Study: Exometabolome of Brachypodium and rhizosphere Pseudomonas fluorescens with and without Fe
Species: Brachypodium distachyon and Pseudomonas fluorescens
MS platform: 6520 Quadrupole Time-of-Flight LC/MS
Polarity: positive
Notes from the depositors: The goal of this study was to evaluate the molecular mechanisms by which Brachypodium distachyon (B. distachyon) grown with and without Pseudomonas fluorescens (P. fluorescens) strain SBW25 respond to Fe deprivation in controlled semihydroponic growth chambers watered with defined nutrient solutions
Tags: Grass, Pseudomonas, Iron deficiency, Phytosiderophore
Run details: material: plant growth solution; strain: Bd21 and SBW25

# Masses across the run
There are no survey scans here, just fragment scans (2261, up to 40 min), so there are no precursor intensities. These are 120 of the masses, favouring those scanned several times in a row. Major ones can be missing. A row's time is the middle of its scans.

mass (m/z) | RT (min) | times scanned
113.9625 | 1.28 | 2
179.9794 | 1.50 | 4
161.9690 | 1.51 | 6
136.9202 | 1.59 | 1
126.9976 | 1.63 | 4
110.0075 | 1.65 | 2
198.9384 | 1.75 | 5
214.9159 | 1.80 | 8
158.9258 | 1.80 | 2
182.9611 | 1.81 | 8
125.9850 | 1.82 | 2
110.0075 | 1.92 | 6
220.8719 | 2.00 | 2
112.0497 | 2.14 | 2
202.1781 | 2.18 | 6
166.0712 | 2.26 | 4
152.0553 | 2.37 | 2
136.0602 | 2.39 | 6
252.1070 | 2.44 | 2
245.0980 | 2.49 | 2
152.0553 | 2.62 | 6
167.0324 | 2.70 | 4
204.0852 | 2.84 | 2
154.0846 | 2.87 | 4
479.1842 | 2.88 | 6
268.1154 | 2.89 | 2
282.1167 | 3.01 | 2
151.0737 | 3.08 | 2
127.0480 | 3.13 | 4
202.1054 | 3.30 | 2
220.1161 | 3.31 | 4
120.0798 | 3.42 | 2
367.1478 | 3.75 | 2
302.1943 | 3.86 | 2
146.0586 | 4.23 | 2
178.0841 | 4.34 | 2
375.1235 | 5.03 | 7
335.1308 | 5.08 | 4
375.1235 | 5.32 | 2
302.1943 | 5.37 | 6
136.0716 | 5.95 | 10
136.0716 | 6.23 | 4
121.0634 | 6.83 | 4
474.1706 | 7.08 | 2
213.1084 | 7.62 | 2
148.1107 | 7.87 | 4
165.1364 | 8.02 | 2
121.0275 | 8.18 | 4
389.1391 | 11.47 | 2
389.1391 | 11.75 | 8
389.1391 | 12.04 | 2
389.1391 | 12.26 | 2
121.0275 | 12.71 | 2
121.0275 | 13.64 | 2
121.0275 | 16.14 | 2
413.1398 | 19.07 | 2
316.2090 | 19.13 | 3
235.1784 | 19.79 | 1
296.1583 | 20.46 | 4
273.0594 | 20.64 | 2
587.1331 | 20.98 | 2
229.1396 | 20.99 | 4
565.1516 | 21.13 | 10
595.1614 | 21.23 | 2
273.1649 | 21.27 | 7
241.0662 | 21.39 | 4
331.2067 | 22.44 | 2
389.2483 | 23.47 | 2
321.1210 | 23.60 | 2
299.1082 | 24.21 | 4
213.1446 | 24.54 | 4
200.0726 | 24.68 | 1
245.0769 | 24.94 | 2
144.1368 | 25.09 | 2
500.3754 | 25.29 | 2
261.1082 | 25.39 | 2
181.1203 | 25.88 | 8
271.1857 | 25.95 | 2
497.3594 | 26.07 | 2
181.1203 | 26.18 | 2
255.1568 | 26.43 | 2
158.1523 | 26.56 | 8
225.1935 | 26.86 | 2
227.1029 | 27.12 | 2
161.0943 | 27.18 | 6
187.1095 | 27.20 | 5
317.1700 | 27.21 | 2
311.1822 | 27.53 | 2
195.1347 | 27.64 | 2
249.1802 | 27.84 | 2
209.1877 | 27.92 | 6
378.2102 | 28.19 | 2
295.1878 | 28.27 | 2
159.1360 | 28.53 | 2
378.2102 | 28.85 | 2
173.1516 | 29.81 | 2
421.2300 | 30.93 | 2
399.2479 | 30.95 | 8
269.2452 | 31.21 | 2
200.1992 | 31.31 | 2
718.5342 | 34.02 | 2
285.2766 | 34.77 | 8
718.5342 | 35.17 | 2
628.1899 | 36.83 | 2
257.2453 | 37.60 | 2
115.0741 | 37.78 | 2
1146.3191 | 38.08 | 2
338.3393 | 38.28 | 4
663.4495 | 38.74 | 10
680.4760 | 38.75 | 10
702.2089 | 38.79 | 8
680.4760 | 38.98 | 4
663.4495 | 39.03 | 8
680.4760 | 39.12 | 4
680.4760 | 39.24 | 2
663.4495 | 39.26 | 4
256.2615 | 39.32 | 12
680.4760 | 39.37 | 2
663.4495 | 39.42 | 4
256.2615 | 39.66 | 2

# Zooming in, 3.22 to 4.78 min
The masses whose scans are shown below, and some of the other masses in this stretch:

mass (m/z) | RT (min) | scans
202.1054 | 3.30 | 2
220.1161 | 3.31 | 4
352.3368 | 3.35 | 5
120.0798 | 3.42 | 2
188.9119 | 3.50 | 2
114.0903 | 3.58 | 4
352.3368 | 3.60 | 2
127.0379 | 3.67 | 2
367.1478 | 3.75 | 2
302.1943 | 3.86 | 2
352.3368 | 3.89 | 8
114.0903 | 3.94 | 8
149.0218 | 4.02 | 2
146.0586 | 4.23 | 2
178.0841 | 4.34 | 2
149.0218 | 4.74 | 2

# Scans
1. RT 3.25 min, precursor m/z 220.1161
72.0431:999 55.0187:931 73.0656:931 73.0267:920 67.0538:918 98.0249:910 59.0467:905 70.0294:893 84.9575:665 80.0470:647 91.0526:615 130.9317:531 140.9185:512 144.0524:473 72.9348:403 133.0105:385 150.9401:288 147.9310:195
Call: Tentatively pantothenic acid, CC(C)(CO)C(O)C(=O)NCCC(=O)O (C9H17NO5, [M+H]+).

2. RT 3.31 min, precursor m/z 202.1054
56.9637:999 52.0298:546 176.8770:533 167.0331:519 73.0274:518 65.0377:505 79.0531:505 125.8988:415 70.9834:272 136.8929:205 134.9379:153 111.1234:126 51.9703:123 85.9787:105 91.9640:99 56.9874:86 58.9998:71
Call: Tentative composition C9H16NO4+. A better scan would help confirm this. Much of the strong signal is not assigned to this ion.

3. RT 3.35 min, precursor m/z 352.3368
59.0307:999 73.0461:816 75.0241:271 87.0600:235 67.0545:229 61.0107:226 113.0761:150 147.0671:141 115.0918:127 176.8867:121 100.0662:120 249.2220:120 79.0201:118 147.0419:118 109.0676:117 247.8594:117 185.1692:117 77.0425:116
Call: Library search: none. No confident formula. Fragments with one fitting formula: 67.0545 C5H7+.

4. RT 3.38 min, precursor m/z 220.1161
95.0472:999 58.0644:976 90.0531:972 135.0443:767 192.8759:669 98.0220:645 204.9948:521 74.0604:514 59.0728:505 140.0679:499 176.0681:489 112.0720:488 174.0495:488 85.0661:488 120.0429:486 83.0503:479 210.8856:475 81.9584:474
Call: Tentative composition C9H18NO5+. A better scan would help confirm this.

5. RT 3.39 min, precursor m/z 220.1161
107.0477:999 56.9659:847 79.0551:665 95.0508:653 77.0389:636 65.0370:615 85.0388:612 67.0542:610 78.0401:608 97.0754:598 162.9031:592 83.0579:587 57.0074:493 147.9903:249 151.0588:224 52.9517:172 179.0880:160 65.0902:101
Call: Tentative composition C9H18NO5+. Much of the strong signal is not assigned to this ion.

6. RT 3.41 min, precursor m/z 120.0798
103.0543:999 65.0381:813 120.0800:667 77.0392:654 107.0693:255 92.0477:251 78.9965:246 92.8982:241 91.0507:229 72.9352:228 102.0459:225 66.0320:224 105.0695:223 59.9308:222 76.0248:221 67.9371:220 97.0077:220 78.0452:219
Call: Ion formula C8H10N+; adduct and structure open.

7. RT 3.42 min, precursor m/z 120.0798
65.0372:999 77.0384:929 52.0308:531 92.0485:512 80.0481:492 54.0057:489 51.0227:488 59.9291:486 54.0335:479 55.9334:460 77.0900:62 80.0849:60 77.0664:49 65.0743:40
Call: Ion formula C8H10N+; adduct and structure open. Confidence 0.98.
Fragment ions:
51.0227 C4H3+ (C4H7N lost)
54.0335 C3H4N+ (C5H6 lost)
65.0372 C5H5+ (C3H5N lost)
77.0384 C6H5+ (C2H5N lost)
80.0481 C5H6N+ (C3H4 lost)
92.0485 C6H6N+ (C2H4 lost)

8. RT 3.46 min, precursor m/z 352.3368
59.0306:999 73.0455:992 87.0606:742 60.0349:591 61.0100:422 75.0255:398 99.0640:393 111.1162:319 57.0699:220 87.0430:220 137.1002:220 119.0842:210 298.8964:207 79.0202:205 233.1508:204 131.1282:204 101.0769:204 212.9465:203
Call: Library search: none. No confident formula. Fragments with one fitting formula: 131.1282 C5H15N4+, 119.0842 C9H11+, 111.1162 C8H15+, 87.0430 C4H7O2+, 57.0699 C4H9+.

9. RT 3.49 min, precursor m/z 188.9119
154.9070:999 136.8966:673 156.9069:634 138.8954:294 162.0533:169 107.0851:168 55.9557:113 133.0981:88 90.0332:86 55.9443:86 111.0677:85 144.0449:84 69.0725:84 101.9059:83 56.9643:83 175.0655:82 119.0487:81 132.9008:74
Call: Reads as inorganic or metal-containing ion. Confidence 0.80.

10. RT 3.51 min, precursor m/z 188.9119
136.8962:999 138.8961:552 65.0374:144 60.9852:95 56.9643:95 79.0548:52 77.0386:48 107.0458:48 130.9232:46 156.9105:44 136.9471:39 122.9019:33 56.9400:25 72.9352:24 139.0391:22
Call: Reads as inorganic or metal-containing ion. Confidence 0.80.

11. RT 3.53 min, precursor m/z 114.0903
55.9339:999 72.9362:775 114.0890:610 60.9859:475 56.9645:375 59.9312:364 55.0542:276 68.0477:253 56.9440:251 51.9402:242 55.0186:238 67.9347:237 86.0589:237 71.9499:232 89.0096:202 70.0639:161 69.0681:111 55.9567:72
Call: Tentative composition C6H12NO+. A better scan would help confirm this. Much of the strong signal is not assigned to this ion.

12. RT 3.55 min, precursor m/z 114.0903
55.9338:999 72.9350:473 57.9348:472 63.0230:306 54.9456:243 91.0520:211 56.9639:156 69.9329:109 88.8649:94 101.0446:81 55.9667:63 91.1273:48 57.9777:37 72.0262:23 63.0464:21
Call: Tentative composition C6H12NO+. A better scan would help confirm this. Much of the strong signal is not assigned to this ion.

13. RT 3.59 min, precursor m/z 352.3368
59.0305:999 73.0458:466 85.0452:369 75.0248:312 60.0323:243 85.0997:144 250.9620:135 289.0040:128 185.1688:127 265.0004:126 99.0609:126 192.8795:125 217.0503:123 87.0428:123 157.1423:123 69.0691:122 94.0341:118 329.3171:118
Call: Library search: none. No confident formula. Fragments with one fitting formula: 87.0428 C4H7O2+, 85.0997 C6H13+, 69.0691 C5H9+.

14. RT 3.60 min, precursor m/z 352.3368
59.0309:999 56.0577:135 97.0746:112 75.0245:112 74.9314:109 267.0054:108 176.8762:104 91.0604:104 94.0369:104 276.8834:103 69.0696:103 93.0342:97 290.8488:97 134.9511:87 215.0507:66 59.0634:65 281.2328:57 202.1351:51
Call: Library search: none. No confident formula. Fragments with one fitting formula: 97.0746 C5H9N2+, 69.0696 C5H9+.

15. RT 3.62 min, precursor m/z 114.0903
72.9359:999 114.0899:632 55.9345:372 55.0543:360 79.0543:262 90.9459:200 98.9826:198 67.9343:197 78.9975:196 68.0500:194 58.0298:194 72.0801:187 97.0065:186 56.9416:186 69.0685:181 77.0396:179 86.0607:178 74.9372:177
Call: Ion formula C6H12NO+; adduct and structure open. A better scan would help confirm this. Much of the strong signal is not assigned to this ion.

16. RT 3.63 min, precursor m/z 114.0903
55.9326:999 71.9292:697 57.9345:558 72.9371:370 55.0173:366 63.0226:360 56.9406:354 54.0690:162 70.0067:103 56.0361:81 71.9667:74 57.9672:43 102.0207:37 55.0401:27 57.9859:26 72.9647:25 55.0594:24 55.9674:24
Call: Reads as inorganic or metal-containing ion. Confidence 0.80.

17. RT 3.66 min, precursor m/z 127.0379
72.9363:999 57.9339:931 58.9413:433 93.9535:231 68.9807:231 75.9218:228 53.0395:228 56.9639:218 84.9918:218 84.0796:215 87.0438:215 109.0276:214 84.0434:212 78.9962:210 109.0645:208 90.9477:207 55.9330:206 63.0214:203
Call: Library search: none. No confident formula. Precursor loses H2O to 109.0276, C3H6 to 84.9918, CH2O2 + H2O to 63.0214. Fragments with one fitting formula: 87.0438 C4H7O2+.

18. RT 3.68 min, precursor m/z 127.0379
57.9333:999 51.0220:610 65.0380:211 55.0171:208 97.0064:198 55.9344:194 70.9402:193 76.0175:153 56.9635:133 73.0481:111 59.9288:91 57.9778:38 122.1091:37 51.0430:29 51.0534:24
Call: Ion formula C6H7O3+; adduct and structure open. Much of the strong signal is not assigned to this ion.

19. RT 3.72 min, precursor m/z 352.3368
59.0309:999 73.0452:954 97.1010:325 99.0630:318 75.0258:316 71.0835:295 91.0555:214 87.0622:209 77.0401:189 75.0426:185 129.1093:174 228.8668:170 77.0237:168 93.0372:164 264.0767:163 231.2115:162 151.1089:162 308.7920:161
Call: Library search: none. No confident formula. Fragments with one fitting formula: 97.1010 C7H13+, 77.0237 C2H5O3+, 75.0426 C3H7O2+.

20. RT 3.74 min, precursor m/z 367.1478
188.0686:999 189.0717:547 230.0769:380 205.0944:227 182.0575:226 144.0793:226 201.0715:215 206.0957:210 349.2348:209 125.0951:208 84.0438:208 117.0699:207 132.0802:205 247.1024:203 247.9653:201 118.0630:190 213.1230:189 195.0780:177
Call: C17H23N2O7+; most likely C17H22N2O7 as [M+H]+. No structure assigned. A better scan would help confirm this. Confidence 0.71.
Fragment ions:
84.0438 C4H6NO+
117.0699 C9H9+
125.0951 C8H13O+
132.0802 C9H10N+
144.0793 C10H10N+
182.0575 C12H8NO+
188.0686 C11H10NO2+ (C6H13NO5 lost)
195.0780 C14H11O+
205.0944 C11H13N2O2+ (C6H10O5 lost)
206.0957 C15H12N+
213.1230 C10H17N2O3+ (C7H6O4 lost)
230.0769 C10H14O6+•

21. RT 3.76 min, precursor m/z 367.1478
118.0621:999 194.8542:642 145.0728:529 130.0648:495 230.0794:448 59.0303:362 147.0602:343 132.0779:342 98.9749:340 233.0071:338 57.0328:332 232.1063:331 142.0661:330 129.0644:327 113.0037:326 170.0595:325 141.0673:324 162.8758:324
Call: Tentative composition C17H23N2O7+. A better scan would help confirm this.

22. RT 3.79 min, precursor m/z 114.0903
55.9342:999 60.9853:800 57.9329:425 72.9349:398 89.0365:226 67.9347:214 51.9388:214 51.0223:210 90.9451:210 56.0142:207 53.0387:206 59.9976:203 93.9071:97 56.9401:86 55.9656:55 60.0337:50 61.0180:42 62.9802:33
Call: Tentative composition C6H12NO+. Much of the strong signal is not assigned to this ion.

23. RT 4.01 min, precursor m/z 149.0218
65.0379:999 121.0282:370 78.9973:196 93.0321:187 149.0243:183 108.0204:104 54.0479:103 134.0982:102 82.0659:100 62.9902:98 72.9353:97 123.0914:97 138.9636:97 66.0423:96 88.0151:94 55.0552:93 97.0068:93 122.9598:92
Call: Ion formula C8H5O3+; adduct and structure open. Confidence 0.99.
Fragment ions:
65.0379 C5H5+ (C3O3 lost)
93.0321 C6H5O+ (C2O2 lost)
108.0204 C6H4O2+•
121.0282 C7H5O2+ (CO lost)

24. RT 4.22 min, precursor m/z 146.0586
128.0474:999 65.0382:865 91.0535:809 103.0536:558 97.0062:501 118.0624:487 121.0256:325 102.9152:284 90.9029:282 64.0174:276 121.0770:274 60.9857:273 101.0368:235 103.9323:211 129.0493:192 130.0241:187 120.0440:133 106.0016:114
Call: Ion formula C9H8NO+; adduct and structure open. Confidence 1.00.
Fragment ions:
64.0174 C4H2N+ (C5H6O lost)
65.0382 C5H5+ (C4H3NO lost)
91.0535 C7H7+ (C2HNO lost)
101.0368 C8H5+ (CH3NO lost)
103.0536 C8H7+ (HNCO lost)
120.0440 C7H6NO+ (C2H2 lost)
128.0474 C9H6N+ (H2O lost)

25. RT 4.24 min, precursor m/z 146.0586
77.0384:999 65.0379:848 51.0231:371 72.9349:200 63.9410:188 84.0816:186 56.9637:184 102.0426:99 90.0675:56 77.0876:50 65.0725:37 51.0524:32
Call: Ion formula C9H8NO+; adduct and structure open. Confidence 0.91.
Fragment ions:
51.0231 C4H3+ (C5H5NO lost)
65.0379 C5H5+ (C4H3NO lost)
77.0384 C6H5+ (C3H3NO lost)

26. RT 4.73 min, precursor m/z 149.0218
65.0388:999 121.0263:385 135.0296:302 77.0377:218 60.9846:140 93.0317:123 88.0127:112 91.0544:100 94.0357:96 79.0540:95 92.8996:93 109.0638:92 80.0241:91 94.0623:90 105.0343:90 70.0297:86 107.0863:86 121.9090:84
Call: Ion formula C8H5O3+; adduct and structure open. Confidence 0.99.
Fragment ions:
65.0388 C5H5+ (C3O3 lost)
77.0377 C6H5+ (C2O3 lost)
93.0317 C6H5O+ (C2O2 lost)

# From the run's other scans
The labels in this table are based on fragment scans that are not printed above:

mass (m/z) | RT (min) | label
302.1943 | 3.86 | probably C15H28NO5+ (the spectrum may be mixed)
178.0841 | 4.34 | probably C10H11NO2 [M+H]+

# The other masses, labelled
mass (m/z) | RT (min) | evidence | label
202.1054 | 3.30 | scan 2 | tentatively C9H16NO4+ (the spectrum may be mixed)
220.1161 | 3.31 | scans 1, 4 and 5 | tentatively pantothenic acid, C9H17NO5 [M+H]+
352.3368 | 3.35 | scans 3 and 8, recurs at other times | no label (perhaps background, or a peak's tail)
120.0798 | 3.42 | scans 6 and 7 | probably C8H10N+
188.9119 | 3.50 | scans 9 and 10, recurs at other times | probably an inorganic or metal-containing ion (perhaps background, or a peak's tail)
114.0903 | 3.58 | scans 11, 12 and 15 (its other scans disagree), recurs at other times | tentatively C6H12NO+ (the spectrum may be mixed) (perhaps background, or a peak's tail)
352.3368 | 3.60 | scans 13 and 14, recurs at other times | no label (perhaps background, or a peak's tail)
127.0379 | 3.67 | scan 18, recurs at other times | probably C6H7O3+ (the spectrum may be mixed) (perhaps background, or a peak's tail)
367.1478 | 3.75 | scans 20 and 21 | probably C17H22N2O7 [M+H]+
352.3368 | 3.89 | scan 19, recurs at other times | no label (perhaps background, or a peak's tail)
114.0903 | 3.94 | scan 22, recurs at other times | tentatively C6H12NO+ (the spectrum may be mixed) (perhaps background, or a peak's tail)
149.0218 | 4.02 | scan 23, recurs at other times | C8H5O3+ (perhaps background, or a peak's tail)
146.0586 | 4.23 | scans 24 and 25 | C9H8NO+
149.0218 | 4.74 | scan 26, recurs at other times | C8H5O3+ (perhaps background, or a peak's tail)